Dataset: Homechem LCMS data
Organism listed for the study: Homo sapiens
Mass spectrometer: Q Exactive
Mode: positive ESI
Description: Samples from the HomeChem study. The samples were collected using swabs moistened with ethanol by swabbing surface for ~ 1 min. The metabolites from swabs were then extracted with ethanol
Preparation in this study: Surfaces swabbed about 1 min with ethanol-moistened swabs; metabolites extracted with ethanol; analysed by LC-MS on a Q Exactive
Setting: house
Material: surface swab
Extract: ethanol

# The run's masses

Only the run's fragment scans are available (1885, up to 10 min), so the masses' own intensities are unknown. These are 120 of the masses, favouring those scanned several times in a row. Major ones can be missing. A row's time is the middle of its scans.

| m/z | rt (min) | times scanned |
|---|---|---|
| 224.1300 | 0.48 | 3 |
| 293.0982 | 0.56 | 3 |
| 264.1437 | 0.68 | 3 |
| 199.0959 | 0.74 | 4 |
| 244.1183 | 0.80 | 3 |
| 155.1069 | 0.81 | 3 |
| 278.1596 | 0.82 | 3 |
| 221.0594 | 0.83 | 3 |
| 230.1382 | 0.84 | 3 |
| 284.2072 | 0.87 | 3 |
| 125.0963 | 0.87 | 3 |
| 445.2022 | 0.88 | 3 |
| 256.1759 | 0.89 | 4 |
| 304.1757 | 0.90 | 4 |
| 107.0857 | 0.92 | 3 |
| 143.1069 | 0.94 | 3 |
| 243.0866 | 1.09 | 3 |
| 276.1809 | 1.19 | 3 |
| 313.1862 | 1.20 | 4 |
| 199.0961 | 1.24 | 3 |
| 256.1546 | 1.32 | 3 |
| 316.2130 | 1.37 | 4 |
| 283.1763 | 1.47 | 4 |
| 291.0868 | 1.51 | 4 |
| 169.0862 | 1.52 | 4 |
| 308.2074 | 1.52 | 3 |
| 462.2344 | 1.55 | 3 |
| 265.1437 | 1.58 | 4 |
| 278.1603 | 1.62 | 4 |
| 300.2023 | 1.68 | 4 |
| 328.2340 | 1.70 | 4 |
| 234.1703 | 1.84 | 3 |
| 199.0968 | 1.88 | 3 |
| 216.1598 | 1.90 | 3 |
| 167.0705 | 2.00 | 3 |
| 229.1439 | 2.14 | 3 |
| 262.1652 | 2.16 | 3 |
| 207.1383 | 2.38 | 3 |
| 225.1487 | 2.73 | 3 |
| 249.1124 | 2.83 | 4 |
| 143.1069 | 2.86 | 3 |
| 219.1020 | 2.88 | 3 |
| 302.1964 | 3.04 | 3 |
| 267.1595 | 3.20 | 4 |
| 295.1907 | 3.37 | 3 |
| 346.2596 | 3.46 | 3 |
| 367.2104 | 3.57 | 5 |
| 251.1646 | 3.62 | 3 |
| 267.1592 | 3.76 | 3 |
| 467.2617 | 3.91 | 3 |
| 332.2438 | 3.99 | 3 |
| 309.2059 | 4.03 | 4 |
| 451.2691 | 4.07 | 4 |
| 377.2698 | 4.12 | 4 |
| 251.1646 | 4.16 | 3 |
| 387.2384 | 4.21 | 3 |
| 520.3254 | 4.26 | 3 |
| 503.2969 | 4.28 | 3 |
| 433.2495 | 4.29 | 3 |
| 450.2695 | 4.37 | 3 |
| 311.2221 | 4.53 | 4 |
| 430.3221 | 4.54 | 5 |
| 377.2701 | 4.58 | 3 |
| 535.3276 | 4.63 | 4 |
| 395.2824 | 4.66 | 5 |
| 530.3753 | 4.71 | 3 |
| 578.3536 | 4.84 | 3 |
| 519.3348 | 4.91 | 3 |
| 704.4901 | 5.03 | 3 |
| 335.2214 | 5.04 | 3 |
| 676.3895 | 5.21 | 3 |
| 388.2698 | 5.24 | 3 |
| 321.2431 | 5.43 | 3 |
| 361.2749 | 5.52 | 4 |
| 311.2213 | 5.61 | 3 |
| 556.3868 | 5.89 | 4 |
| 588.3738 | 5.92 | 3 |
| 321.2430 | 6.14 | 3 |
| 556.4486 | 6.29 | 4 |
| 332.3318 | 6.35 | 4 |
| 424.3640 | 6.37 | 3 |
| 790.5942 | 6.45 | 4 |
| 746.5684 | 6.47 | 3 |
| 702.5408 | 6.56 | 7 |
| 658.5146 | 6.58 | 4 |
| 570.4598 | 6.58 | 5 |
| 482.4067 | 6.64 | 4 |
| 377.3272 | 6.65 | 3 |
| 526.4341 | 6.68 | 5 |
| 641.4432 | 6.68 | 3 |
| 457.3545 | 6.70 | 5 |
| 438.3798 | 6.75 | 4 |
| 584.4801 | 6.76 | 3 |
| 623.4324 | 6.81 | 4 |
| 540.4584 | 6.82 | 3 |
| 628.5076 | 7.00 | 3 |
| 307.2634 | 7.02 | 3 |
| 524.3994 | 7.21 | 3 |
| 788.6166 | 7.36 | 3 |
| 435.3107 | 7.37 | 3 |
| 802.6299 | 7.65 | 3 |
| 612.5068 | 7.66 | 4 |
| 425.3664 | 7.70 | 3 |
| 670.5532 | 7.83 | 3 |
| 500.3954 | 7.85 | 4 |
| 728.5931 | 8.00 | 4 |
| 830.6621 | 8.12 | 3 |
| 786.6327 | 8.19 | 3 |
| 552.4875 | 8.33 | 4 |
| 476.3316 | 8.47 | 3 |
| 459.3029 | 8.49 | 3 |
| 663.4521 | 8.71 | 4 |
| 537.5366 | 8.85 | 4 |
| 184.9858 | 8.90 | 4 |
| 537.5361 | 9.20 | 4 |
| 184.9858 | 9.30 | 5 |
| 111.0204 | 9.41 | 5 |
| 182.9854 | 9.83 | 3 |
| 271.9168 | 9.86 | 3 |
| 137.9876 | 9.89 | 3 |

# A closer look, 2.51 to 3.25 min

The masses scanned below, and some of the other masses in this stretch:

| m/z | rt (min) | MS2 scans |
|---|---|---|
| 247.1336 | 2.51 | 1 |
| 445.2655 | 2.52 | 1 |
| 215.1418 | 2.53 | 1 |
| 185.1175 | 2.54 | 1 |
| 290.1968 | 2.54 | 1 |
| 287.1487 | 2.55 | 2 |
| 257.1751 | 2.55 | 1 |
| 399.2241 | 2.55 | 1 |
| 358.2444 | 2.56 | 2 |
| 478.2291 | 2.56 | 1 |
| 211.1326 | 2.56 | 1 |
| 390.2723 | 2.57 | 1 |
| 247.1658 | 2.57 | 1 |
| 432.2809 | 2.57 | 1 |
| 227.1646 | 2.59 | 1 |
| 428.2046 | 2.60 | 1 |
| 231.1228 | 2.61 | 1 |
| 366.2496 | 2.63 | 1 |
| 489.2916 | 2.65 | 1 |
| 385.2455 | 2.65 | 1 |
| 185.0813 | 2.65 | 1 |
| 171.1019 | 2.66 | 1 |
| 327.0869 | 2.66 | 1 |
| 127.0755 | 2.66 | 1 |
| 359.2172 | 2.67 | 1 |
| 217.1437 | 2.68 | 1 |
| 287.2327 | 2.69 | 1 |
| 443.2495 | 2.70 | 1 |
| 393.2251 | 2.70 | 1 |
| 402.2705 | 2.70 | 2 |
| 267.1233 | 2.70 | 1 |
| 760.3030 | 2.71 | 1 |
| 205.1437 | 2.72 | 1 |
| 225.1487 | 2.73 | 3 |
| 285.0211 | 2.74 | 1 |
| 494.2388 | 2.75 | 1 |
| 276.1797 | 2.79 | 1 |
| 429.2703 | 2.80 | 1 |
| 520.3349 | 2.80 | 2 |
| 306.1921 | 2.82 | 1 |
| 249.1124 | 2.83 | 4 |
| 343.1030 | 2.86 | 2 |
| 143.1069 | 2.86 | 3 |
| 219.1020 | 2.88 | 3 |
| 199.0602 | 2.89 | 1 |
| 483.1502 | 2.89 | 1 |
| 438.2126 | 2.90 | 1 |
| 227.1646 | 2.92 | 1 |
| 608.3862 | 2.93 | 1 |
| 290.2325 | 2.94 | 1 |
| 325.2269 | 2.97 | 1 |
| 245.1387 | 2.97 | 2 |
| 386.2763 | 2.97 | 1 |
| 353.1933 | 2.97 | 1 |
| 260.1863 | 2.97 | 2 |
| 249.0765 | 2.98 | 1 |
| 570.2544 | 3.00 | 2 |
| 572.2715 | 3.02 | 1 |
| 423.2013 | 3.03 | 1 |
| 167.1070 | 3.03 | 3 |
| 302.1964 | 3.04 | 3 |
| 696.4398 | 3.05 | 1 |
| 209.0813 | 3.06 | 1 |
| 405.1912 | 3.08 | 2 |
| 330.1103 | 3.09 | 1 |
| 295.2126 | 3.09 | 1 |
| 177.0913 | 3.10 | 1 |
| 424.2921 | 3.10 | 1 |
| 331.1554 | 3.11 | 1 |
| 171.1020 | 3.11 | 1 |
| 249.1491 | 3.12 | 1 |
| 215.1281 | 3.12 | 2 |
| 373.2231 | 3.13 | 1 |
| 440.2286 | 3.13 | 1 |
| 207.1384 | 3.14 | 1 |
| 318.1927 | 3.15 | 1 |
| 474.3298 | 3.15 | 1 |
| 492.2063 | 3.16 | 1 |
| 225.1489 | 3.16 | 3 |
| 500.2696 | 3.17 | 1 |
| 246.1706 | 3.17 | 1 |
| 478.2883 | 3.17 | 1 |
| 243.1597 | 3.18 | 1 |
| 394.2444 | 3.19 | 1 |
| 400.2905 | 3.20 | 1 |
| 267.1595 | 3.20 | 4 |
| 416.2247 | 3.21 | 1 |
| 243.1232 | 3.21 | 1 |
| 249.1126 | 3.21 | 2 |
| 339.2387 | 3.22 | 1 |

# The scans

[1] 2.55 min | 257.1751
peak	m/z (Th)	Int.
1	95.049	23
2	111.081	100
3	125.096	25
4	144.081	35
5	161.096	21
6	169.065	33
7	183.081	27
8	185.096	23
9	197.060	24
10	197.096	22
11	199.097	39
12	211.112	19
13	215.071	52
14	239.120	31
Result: Ion formula C14H25O4+; adduct and structure open. This scan alone may not settle the call.
Peak formulas, by exact mass:
- m/z 199.097 C10H15O4+ (loss of C4H10)
- m/z 161.096 C11H13O+
- m/z 125.096 C8H13O+
- m/z 111.081 C7H11O+
- m/z 95.049 C6H7O+

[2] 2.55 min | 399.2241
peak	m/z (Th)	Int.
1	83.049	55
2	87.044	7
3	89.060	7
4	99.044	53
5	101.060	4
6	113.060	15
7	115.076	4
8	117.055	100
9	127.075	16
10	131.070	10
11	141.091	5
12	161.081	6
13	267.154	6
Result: By mass alone: 131.070 C6H11O3+, 127.075 C7H11O2+, 117.055 C5H9O3+, 113.060 C6H9O2+, 99.044 C5H7O2+, 89.060 C4H9O2+, 87.044 C4H7O2+, 83.049 C5H7O+. Tentative formulas, best first: C18H31N4O6+, score 0.50; C17H35O10+, score 0.12. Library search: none.

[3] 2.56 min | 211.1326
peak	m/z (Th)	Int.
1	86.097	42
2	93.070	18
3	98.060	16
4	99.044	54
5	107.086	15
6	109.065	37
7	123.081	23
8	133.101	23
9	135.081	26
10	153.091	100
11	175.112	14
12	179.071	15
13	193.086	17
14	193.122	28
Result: Mass differences fit H2O to 193.122, 2 H2O to 175.112. By mass alone: 135.081 C9H11O+, 133.101 C10H13+, 123.081 C8H11O+, 109.065 C7H9O+, 107.086 C8H11+, 99.044 C5H7O2+, 93.070 C7H9+, 86.097 C5H12N+. Formula: undetermined. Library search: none.

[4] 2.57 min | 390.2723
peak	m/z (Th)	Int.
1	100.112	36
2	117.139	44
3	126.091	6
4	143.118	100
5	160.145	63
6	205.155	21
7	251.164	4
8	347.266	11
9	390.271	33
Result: Mass differences fit HNCO to 347.266. By mass alone: 160.145 C7H18N3O+, 143.118 C7H15N2O+, 126.091 C7H12NO+, 117.139 C6H17N2+, 100.112 C6H14N+. Formula: undetermined. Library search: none.

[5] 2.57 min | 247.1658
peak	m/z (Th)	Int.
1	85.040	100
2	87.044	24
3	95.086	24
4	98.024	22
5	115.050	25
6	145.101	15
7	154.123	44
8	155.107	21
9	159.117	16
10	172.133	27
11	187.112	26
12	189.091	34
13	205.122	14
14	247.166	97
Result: Mass differences fit C2H5NO2 to 172.133. By mass alone: 172.133 C9H18NO2+, 155.107 C9H15O2+, 154.123 C9H16NO+, 115.050 C4H7N2O2+, 95.086 C7H11+, 87.044 C4H7O2+, 85.040 C3H5N2O+. Formula: undetermined. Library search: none.

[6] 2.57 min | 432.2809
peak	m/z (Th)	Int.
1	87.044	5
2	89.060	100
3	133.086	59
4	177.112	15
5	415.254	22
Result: Likely Nonaethylene glycol, OCCOCCOCCOCCOCCOCCOCCOCCOCCO (C18H38O10, [M+NH4]+). Class: Organooxygen compounds.
Peak formulas, by exact mass:
- m/z 415.254 C18H39O10+ (loss of NH3)
- m/z 177.112 C8H17O4+ from *CCOCCOCCOCCO
- m/z 133.086 C6H13O3+ from *CCOCCOCCO
- m/z 89.060 C4H9O2+ from *CCOCCO
- m/z 87.044 C4H7O2+
Candidates for C18H38O10 [M+NH4]+, with the chance of each:
- 0.88 Nonaethylene glycol, OCCOCCOCCOCCOCCOCCOCCOCCOCCO
- 0.12 none of these

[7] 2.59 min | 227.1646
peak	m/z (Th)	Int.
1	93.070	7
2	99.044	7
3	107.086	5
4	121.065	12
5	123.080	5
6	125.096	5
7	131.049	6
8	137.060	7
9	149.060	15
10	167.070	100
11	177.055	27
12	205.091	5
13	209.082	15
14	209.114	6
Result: Ion formula C13H23O3+; adduct and structure open. This scan alone may not settle the call. Much of the strong signal is not assigned to this ion.

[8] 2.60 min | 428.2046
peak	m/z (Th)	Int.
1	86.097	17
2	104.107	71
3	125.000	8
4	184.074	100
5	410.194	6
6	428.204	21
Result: Likely the lipid LPC 9:1;O2 (C17H34NO9P, [M+H]+).
Peak formulas, by exact mass:
- m/z 428.204 precursor
- m/z 410.194 C17H33NO8P+ (loss of H2O)
- m/z 184.074 C5H15NO4P+
- m/z 125.000 C2H6O4P+
- m/z 104.107 C5H14NO+
- m/z 86.097 C5H12N+

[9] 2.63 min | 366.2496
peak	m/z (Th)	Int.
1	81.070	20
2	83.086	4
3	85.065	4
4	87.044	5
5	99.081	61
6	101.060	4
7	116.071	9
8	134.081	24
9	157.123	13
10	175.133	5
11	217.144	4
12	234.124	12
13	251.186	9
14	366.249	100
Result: Best ion formula, uncertain: C17H36NO7+. The call may need more than this one scan.
Peak formulas, by exact mass:
- m/z 366.249 precursor
- m/z 251.186 C12H27O5+
- m/z 217.144 C11H21O4+
- m/z 175.133 C9H19O3+
- m/z 157.123 C9H17O2+
- m/z 101.060 C5H9O2+
- m/z 99.081 C6H11O+
- m/z 87.044 C4H7O2+
- m/z 85.065 C5H9O+
- m/z 83.086 C6H11+
- m/z 81.070 C6H9+

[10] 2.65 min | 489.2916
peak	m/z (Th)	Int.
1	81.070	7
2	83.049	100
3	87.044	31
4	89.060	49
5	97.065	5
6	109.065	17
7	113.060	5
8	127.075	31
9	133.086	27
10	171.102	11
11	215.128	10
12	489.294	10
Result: Likely formula C21H44O12 ([M+H]+, ion C21H45O12+).
Peak formulas, by exact mass:
- m/z 489.294 precursor
- m/z 215.128 C11H19O4+
- m/z 171.102 C9H15O3+
- m/z 133.086 C6H13O3+
- m/z 127.075 C7H11O2+
- m/z 113.060 C6H9O2+
- m/z 109.065 C7H9O+
- m/z 97.065 C6H9O+
- m/z 89.060 C4H9O2+
- m/z 87.044 C4H7O2+
- m/z 83.049 C5H7O+
- m/z 81.070 C6H9+
Candidates for C21H44O12 [M+H]+, with the chance of each:
- 0.11 OCCOCCOCC(COCCOCCO)(COCCOCCO)COCCOCCO
- 0.89 none of these

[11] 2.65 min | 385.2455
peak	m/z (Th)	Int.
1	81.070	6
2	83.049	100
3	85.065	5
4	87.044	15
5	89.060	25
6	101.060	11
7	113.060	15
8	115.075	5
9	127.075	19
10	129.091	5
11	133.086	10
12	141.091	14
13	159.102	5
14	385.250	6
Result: Likely formula C17H36O9 ([M+H]+, ion C17H37O9+).
Peak formulas, by exact mass:
- m/z 159.102 C8H15O3+
- m/z 141.091 C8H13O2+
- m/z 133.086 C6H13O3+
- m/z 129.091 C7H13O2+
- m/z 127.075 C7H11O2+
- m/z 115.075 C6H11O2+
- m/z 113.060 C6H9O2+
- m/z 101.060 C5H9O2+
- m/z 89.060 C4H9O2+
- m/z 87.044 C4H7O2+
- m/z 85.065 C5H9O+
- m/z 83.049 C5H7O+
- m/z 81.070 C6H9+

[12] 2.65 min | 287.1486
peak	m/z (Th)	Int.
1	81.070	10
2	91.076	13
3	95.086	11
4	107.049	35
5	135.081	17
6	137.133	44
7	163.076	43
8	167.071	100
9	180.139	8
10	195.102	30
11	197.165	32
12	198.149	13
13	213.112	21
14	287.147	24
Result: Tentatively COc1cc(CCCO)cc(OC)c1OC(CO)CO (C14H22O6, [M+H]+). This scan alone may not settle the call.
Peak formulas, by exact mass:
- m/z 287.147 precursor
- m/z 213.112 C11H17O4+ (loss of C3H6O2)
- m/z 195.102 C11H15O3+ (loss of C3H8O3)
- m/z 167.071 C9H11O3+
- m/z 137.133 C10H17+
- m/z 135.081 C9H11O+
- m/z 107.049 C7H7O+
- m/z 95.086 C7H11+
- m/z 91.076 C4H11O2+
- m/z 81.070 C6H9+
Candidates for C14H22O6 [M+H]+, with the chance of each:
- 0.60 COc1cc(CCCO)cc(OC)c1OC(CO)CO
- 0.40 none of these

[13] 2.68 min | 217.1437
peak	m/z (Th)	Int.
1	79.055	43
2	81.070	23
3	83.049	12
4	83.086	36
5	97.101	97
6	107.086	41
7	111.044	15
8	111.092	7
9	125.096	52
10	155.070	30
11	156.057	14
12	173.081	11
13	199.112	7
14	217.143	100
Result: A weak lead: MG 8:0;O, C11H22O5, [M+H-H2O]+.
Peak formulas, by exact mass:
- m/z 217.143 precursor
- m/z 173.081 C8H13O4+ (loss of C3H8)
- m/z 155.070 C8H11O3+
- m/z 125.096 C8H13O+ (loss of C3H8O3)
- m/z 111.044 C6H7O2+
- m/z 107.086 C8H11+
- m/z 97.101 C7H13+
- m/z 83.086 C6H11+
- m/z 83.049 C5H7O+
- m/z 81.070 C6H9+
- m/z 79.055 C6H7+

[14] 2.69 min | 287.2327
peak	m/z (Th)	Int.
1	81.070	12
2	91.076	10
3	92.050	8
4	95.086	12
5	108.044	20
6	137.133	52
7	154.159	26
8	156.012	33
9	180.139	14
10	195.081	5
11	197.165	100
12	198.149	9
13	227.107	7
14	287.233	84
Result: Best ion formula, uncertain: C15H31N2O3+.
Peak formulas, by exact mass:
- m/z 287.233 precursor
- m/z 198.149 C11H20NO2+ (loss of C4H11NO)
- m/z 197.165 C11H21N2O+ (loss of C4H10O2)
- m/z 154.159 C10H20N+
- m/z 137.133 C10H17+
- m/z 108.044 C6H6NO+
- m/z 95.086 C7H11+
- m/z 92.050 C6H6N+
- m/z 91.076 C4H11O2+
- m/z 81.070 C6H9+

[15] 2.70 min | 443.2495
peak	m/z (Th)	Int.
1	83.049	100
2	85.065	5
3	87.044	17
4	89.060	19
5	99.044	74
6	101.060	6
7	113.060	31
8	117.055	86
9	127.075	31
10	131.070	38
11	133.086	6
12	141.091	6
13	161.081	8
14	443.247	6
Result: Best ion formula, uncertain: C19H39O11+.
Peak formulas, by exact mass:
- m/z 443.247 precursor
- m/z 161.081 C7H13O4+
- m/z 141.091 C8H13O2+
- m/z 133.086 C6H13O3+
- m/z 131.070 C6H11O3+
- m/z 127.075 C7H11O2+
- m/z 117.055 C5H9O3+
- m/z 113.060 C6H9O2+
- m/z 101.060 C5H9O2+
- m/z 99.044 C5H7O2+
- m/z 89.060 C4H9O2+
- m/z 87.044 C4H7O2+
- m/z 85.065 C5H9O+
- m/z 83.049 C5H7O+
Candidates for C19H38O11 [M+H]+, with the chance of each:
- 0.11 O=C(O)CCOCCOCCOCCOCCOCCOCCOCCOCCO
- 0.89 none of these

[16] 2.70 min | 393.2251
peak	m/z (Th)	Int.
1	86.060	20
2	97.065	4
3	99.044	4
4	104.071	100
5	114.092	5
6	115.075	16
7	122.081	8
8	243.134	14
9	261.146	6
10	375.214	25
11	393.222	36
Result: Mass differences fit H2O to 375.214. By mass alone: 122.081 C4H12NO3+, 115.075 C6H11O2+, 114.092 C6H12NO+, 104.071 C4H10NO2+, 86.060 C4H8NO+. Tentative formulas, best first: C17H33N2O8+, score 0.10. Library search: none.

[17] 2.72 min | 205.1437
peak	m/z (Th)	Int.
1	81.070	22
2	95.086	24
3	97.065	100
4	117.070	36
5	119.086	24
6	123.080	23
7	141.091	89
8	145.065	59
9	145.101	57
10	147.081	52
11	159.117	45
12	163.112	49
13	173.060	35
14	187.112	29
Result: Likely formula C10H20O4 ([M+H]+, ion C10H21O4+).
Peak formulas, by exact mass:
- m/z 141.091 C8H13O2+
- m/z 123.080 C8H11O+
- m/z 119.086 C9H11+
- m/z 117.070 C9H9+
- m/z 97.065 C6H9O+
- m/z 95.086 C7H11+
- m/z 81.070 C6H9+

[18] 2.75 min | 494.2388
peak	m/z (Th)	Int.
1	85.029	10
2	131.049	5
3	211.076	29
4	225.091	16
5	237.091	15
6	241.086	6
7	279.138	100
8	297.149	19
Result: Likely formula C25H32O9 ([M+NH4]+, ion C25H36NO9+). Much of the strong signal is not assigned to this ion.

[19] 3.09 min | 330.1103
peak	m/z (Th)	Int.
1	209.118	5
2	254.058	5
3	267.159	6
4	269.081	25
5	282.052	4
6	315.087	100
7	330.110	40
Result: Likely metal adduct ion.

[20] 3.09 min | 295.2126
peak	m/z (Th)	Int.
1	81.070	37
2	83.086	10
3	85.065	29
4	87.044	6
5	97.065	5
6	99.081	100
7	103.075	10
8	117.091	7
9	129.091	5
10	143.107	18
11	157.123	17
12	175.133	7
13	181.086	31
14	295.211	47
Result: By mass alone: 117.091 C6H13O2+, 103.075 C5H11O2+, 87.044 C4H7O2+, 85.065 C5H9O+, 83.086 C6H11+, 81.070 C6H9+. Formula: undetermined. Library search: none.

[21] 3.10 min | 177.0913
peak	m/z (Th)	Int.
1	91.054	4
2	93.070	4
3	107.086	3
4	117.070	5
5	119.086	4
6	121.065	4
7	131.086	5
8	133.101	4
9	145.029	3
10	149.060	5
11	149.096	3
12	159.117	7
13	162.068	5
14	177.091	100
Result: Ion formula C11H13O2+; adduct and structure open.
Peak formulas, by exact mass:
- m/z 177.091 precursor
- m/z 162.068 C10H10O2+•
- m/z 149.096 C10H13O+ (loss of CO)
- m/z 149.060 C9H9O2+ (loss of C2H4)
- m/z 133.101 C10H13+ (loss of CO2)
- m/z 131.086 C10H11+ (loss of CH2O2)
- m/z 121.065 C8H9O+ (loss of C3H4O)
- m/z 119.086 C9H11+ (loss of C2H2O2)
- m/z 117.070 C9H9+ (loss of C2H4O2)
- m/z 107.086 C8H11+ (loss of C3H2O2)
- m/z 93.070 C7H9+ (loss of C4H4O2)
- m/z 91.054 C7H7+ (loss of C4H6O2)

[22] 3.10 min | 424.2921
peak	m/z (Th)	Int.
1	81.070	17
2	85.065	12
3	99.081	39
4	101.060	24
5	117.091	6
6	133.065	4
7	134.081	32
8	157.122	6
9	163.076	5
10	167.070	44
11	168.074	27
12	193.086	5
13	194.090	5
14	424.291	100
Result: By mass alone: 157.122 C9H17O2+, 134.081 C5H12NO3+, 117.091 C6H13O2+, 101.060 C5H9O2+, 99.081 C6H11O+, 85.065 C5H9O+, 81.070 C6H9+. Tentative formulas, best first: C20H42NO8+, score 0.14. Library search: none.

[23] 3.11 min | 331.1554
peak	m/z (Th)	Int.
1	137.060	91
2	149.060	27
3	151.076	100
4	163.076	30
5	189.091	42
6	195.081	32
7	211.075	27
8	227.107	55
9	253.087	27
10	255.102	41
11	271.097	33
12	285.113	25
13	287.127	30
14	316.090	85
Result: Likely formula C19H22O5 ([M+H]+, ion C19H23O5+).
Peak formulas, by exact mass:
- m/z 287.127 C17H19O4+ (loss of C2H4O)
- m/z 285.113 C17H17O4+ (loss of C2H6O)
- m/z 271.097 C16H15O4+ (loss of C3H8O)
- m/z 255.102 C16H15O3+ (loss of C3H8O2)
- m/z 253.087 C16H13O3+
- m/z 227.107 C15H15O2+
- m/z 211.075 C14H11O2+
- m/z 195.081 C14H11O+
- m/z 189.091 C12H13O2+
- m/z 163.076 C10H11O2+
- m/z 151.076 C9H11O2+
- m/z 149.060 C9H9O2+
- m/z 137.060 C8H9O2+

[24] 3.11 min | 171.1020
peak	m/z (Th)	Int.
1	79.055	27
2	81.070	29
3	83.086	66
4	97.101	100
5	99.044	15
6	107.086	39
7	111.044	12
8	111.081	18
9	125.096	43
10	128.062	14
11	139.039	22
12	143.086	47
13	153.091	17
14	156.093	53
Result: Likely formula C9H14O3 ([M+H]+, ion C9H15O3+).
Peak formulas, by exact mass:
- m/z 153.091 C9H13O2+ (loss of H2O)
- m/z 125.096 C8H13O+ (loss of CH2O2)
- m/z 111.081 C7H11O+ (loss of C2H4O2)
- m/z 111.044 C6H7O2+ (loss of C3H8O)
- m/z 107.086 C8H11+ (loss of CH2O2 + H2O)
- m/z 99.044 C5H7O2+ (loss of C4H8O)
- m/z 97.101 C7H13+ (loss of C2H2O3)
- m/z 83.086 C6H11+ (loss of C3H4O3)
- m/z 81.070 C6H9+ (loss of C3H6O3)
- m/z 79.055 C6H7+ (loss of C3H8O3)

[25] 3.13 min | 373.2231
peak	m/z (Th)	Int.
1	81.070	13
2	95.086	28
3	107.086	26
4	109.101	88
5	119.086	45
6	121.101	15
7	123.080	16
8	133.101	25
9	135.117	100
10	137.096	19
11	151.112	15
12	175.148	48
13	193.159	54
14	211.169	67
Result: Likely formula C19H32O7 ([M+H]+, ion C19H33O7+). Class: Fatty Acyls.
Peak formulas, by exact mass:
- m/z 211.169 C13H23O2+
- m/z 193.159 C13H21O+
- m/z 175.148 C13H19+
- m/z 151.112 C10H15O+
- m/z 137.096 C9H13O+
- m/z 135.117 C10H15+
- m/z 133.101 C10H13+
- m/z 123.080 C8H11O+
- m/z 121.101 C9H13+
- m/z 119.086 C9H11+
- m/z 109.101 C8H13+
- m/z 107.086 C8H11+
- m/z 95.086 C7H11+
- m/z 81.070 C6H9+
Candidates for C19H32O7 [M+H]+, with the chance of each:
- 0.12 CC1=CC(=O)CC(C)(C)C1CCC(C)OC1OC(CO)C(O)C(O)C1O
- 0.88 none of these

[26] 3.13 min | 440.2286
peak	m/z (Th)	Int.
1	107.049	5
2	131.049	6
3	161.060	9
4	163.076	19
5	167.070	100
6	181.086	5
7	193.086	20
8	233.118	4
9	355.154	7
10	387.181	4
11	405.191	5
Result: Tentatively 5,5'-Dimethoxysecoisolariciresinol, COc1cc(CC(CO)C(CO)Cc2cc(OC)c(O)c(OC)c2)cc(OC)c1O (C22H30O8, [M+NH4]+). Class: Dibenzylbutane lignans.
Peak formulas, by exact mass:
- m/z 405.191 C22H29O7+ (loss of H2O + NH3)
- m/z 387.181 C22H27O6+ (loss of 2 H2O + NH3)
- m/z 355.154 C21H23O5+
- m/z 233.118 C14H17O3+
- m/z 193.086 C11H13O3+
- m/z 181.086 C10H13O3+
- m/z 167.070 C9H11O3+
- m/z 163.076 C10H11O2+
- m/z 161.060 C10H9O2+
- m/z 131.049 C9H7O+
- m/z 107.049 C7H7O+
Candidates for C22H30O8 [M+NH4]+, with the chance of each:
- 0.54 5,5'-Dimethoxysecoisolariciresinol, COc1cc(CC(CO)C(CO)Cc2cc(OC)c(O)c(OC)c2)cc(OC)c1O
- 0.46 none of these

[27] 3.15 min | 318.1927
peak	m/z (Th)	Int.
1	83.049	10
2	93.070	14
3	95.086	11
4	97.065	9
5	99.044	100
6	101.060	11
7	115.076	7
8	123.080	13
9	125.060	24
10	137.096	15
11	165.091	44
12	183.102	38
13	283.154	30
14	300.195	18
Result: By mass alone: 137.096 C9H13O+, 125.060 C7H9O2+, 123.080 C8H11O+, 115.076 C6H11O2+, 101.060 C5H9O2+, 99.044 C5H7O2+, 97.065 C6H9O+, 95.086 C7H11+, 93.070 C7H9+, 83.049 C5H7O+. Tentative formulas, best first: C15H28NO6+, score 0.30. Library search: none.

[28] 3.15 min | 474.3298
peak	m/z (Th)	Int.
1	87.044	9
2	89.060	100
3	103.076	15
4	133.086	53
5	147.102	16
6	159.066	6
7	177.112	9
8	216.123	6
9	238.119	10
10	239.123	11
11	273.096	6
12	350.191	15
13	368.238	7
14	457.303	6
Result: Best ion formula, uncertain: C21H48NO10+. This scan alone may not settle the call.
Peak formulas, by exact mass:
- m/z 457.303 C21H45O10+ (loss of NH3)
- m/z 216.123 C10H18NO4+
- m/z 177.112 C8H17O4+
- m/z 159.066 C7H11O4+
- m/z 147.102 C7H15O3+
- m/z 133.086 C6H13O3+
- m/z 103.076 C5H11O2+
- m/z 89.060 C4H9O2+
- m/z 87.044 C4H7O2+
Candidates for C21H44O10 [M+NH4]+, with the chance of each:
- 0.05 CCCOCCOCCOCCOCCOCCOCCOCCOCCOCCO
- 0.04 CC(O)COC(C)COC(C)COCCOCCOCCOCCOCCOCCO (in silico)
- 0.04 CC(CO)OCC(C)OCC(C)OCCOCCOCCOCCOCCOCCO (in silico)
- 0.87 none of these

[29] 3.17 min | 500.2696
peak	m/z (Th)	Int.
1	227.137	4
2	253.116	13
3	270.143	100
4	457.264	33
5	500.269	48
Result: Best ion formula, uncertain: C20H39N5NaO8+.
Peak formulas, by exact mass:
- m/z 500.269 precursor
- m/z 457.264 C19H38N4NaO7+ (loss of HNCO)
- m/z 270.143 C10H21N3NaO4+
- m/z 253.116 C10H18N2NaO4+
- m/z 227.137 C9H20N2NaO3+

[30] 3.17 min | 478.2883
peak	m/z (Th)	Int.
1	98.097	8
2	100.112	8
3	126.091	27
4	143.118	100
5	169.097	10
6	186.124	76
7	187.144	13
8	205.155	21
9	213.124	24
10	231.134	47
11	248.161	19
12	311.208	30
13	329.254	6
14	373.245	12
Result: Likely formula C20H39N5O8 ([M+H]+, ion C20H40N5O8+).
Peak formulas, by exact mass:
- m/z 373.245 C17H33N4O5+
- m/z 329.254 C16H33N4O3+
- m/z 248.161 C10H22N3O4+
- m/z 231.134 C10H19N2O4+
- m/z 213.124 C10H17N2O3+
- m/z 205.155 C9H21N2O3+
- m/z 187.144 C9H19N2O2+
- m/z 186.124 C8H16N3O2+
- m/z 169.097 C8H13N2O2+
- m/z 143.118 C7H15N2O+
- m/z 126.091 C7H12NO+
- m/z 100.112 C6H14N+
- m/z 98.097 C6H12N+

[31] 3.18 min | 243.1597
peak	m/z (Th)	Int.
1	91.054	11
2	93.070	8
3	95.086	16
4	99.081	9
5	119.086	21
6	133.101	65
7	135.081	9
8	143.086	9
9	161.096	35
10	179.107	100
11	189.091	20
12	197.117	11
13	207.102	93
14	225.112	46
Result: Likely formula C13H22O4 ([M+H]+, ion C13H23O4+).
Peak formulas, by exact mass:
- m/z 197.117 C11H17O3+ (loss of C2H6O)
- m/z 179.107 C11H15O2+
- m/z 161.096 C11H13O+
- m/z 143.086 C11H11+
- m/z 133.101 C10H13+
- m/z 119.086 C9H11+
- m/z 99.081 C6H11O+
- m/z 95.086 C7H11+
- m/z 93.070 C7H9+
- m/z 91.054 C7H7+

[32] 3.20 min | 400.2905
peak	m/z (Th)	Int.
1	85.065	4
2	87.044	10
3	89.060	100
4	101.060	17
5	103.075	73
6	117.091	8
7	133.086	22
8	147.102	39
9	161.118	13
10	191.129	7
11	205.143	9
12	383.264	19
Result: Likely formula C18H38O8 ([M+NH4]+, ion C18H42NO8+). Class: Organooxygen compounds.
Peak formulas, by exact mass:
- m/z 383.264 C18H39O8+ (loss of NH3)
- m/z 205.143 C10H21O4+
- m/z 191.129 C9H19O4+
- m/z 161.118 C8H17O3+
- m/z 147.102 C7H15O3+
- m/z 133.086 C6H13O3+
- m/z 117.091 C6H13O2+
- m/z 103.075 C5H11O2+
- m/z 101.060 C5H9O2+
- m/z 89.060 C4H9O2+
- m/z 87.044 C4H7O2+
- m/z 85.065 C5H9O+

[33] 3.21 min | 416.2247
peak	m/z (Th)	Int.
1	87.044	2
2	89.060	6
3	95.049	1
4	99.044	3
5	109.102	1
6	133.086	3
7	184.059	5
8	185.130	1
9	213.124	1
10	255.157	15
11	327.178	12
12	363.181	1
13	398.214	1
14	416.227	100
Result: By mass alone: 133.086 C6H13O3+, 109.102 C8H13+, 99.044 C5H7O2+, 95.049 C6H7O+, 89.060 C4H9O2+, 87.044 C4H7O2+. Formula: undetermined. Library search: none.

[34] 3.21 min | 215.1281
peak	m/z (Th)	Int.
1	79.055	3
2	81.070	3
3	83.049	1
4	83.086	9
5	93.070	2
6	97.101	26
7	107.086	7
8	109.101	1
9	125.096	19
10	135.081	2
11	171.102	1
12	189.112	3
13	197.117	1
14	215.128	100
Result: Tentatively Ethylene azelate, O=C1CCCCCCCC(=O)OCCO1 (C11H18O4, [M+H]+).
Peak formulas, by exact mass:
- m/z 215.128 precursor
- m/z 197.117 C11H17O3+ (loss of H2O)
- m/z 189.112 C9H17O4+ (loss of C2H2)
- m/z 171.102 C9H15O3+ (loss of C2H4O)
- m/z 135.081 C9H11O+
- m/z 125.096 C8H13O+ (loss of C3H6O3)
- m/z 109.101 C8H13+
- m/z 107.086 C8H11+
- m/z 97.101 C7H13+
- m/z 93.070 C7H9+
- m/z 83.086 C6H11+
- m/z 83.049 C5H7O+
- m/z 81.070 C6H9+
- m/z 79.055 C6H7+
Candidates, with the chance of each:
- 0.52 Ethylene azelate, O=C1CCCCCCCC(=O)OCCO1 as [M+H]+
- 0.05 9-(2-hydroxyethoxy)-9-oxononanoic acid, O=C(O)CCCCCCCC(=O)OCCO as [M+H-H2O]+ (in silico)
- 0.43 none of these

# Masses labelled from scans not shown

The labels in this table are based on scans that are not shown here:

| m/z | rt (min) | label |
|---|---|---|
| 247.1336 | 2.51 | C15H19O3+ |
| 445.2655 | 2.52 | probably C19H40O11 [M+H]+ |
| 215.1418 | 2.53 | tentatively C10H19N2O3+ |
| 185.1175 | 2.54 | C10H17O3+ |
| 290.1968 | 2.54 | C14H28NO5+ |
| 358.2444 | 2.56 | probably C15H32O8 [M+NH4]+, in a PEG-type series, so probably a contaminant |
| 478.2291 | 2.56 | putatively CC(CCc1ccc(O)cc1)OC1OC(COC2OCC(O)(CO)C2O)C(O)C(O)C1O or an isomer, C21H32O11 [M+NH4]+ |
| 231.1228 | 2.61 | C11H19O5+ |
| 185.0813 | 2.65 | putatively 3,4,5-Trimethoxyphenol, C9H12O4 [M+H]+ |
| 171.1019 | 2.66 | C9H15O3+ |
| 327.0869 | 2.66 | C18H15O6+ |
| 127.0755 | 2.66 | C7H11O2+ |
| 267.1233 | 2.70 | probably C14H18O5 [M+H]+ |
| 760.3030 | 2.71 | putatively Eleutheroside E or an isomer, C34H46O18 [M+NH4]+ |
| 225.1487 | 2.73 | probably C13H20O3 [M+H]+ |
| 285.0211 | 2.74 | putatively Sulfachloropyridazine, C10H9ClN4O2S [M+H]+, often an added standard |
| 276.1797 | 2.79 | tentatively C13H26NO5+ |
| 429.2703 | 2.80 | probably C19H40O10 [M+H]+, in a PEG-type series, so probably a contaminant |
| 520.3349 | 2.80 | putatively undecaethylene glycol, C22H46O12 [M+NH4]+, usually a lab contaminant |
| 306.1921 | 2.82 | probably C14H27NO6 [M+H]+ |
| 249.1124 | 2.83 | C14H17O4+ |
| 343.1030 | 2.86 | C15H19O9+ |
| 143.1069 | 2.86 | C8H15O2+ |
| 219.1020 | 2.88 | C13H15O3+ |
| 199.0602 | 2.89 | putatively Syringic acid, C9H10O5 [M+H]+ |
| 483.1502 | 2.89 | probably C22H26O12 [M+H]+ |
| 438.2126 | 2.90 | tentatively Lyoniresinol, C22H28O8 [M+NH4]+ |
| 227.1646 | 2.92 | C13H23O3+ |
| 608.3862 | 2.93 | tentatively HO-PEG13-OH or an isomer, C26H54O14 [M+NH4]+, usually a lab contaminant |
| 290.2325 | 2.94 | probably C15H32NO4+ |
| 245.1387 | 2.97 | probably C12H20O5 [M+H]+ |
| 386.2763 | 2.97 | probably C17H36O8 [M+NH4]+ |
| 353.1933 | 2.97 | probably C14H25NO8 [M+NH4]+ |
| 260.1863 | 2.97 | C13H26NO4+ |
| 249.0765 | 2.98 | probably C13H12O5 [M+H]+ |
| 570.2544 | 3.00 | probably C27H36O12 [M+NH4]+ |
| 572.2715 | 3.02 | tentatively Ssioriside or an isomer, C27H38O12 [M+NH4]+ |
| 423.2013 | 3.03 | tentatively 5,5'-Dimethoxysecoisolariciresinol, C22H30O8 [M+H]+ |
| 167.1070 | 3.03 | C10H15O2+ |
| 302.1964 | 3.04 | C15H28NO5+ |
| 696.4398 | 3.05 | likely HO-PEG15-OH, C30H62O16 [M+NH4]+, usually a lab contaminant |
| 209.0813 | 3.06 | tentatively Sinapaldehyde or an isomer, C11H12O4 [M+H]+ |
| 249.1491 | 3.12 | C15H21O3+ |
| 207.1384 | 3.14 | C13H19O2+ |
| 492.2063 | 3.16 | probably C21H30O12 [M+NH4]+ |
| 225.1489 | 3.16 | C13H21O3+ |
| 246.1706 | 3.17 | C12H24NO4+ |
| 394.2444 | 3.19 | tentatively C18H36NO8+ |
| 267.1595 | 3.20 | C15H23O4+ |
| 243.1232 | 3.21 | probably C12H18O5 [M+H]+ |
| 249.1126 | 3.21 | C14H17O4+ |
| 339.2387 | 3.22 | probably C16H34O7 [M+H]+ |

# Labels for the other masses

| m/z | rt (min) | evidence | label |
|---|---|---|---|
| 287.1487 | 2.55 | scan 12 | tentatively COc1cc(CCCO)cc(OC)c1OC(CO)CO, C14H22O6 [M+H]+ |
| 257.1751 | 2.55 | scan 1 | probably C14H25O4+ |
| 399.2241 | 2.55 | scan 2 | no label |
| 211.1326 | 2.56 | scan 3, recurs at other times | no label (perhaps background, or a peak's tail) |
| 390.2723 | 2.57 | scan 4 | no label |
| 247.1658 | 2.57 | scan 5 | no label |
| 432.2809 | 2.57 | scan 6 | likely Nonaethylene glycol, C18H38O10 [M+NH4]+, usually a lab contaminant |
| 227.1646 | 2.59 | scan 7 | probably C13H23O3+ (the spectrum may be mixed) |
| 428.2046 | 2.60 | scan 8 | likely LPC 9:1;O2, C17H34NO9P [M+H]+ |
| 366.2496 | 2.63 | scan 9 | tentatively C17H36NO7+ |
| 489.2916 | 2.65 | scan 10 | probably C21H44O12 [M+H]+ |
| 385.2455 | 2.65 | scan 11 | probably C17H36O9 [M+H]+, in a PEG-type series, so probably a contaminant |
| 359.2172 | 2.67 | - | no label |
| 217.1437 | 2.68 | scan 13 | tentatively MG 8:0;O, C11H22O5 [M+H-H2O]+ |
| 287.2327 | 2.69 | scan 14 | tentatively C15H31N2O3+ |
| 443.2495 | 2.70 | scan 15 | tentatively C19H39O11+ |
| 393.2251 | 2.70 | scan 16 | no label |
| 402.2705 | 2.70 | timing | probably [M+NH4]+ of the molecule that gives 385.2455 (C17H36O9), in a PEG-type series, so probably a contaminant |
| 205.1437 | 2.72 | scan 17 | probably C10H20O4 [M+H]+ |
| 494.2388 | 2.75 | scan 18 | probably C25H32O9 [M+NH4]+ (the spectrum may be mixed) |
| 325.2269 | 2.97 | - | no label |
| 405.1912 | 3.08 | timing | probably [M+H-H2O]+ of the molecule that gives 440.2286 (tentatively 5,5'-Dimethoxysecoisolariciresinol) |
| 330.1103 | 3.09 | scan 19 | probably a metal adduct ion |
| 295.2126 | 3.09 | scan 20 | no label |
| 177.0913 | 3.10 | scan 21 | C11H13O2+ |
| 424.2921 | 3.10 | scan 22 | no label |
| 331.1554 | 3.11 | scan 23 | probably C19H22O5 [M+H]+ |
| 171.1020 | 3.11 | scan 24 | probably C9H14O3 [M+H]+ |
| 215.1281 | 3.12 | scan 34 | tentatively Ethylene azelate, C11H18O4 [M+H]+, usually a lab contaminant |
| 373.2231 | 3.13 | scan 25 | probably C19H32O7 [M+H]+ |
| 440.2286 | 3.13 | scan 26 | tentatively 5,5'-Dimethoxysecoisolariciresinol, C22H30O8 [M+NH4]+ |
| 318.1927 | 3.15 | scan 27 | no label |
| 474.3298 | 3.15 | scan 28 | tentatively C21H48NO10+ |
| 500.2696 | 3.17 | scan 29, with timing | probably [M+Na]+ of the molecule that gives 478.2883 (C20H39N5O8) |
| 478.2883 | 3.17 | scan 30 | probably C20H39N5O8 [M+H]+ |
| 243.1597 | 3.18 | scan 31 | probably C13H22O4 [M+H]+ |
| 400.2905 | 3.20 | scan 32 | probably C18H38O8 [M+NH4]+ |
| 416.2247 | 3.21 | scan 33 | no label |

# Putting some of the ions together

- At 2.65 min, 2 masses probably come from one molecule, C17H36O9, in a PEG-type series, so probably a contaminant: 385.2455 [M+H]+ and 402.2705 [M+NH4]+.
- At 3.13 min, 2 masses probably come from one molecule, tentatively 5,5'-Dimethoxysecoisolariciresinol (C22H30O8): 440.2286 [M+NH4]+ and 405.1912 [M+H-H2O]+.
- At 3.17 min, 2 masses probably come from one molecule, C20H39N5O8: 478.2883 [M+H]+ and 500.2696 [M+Na]+.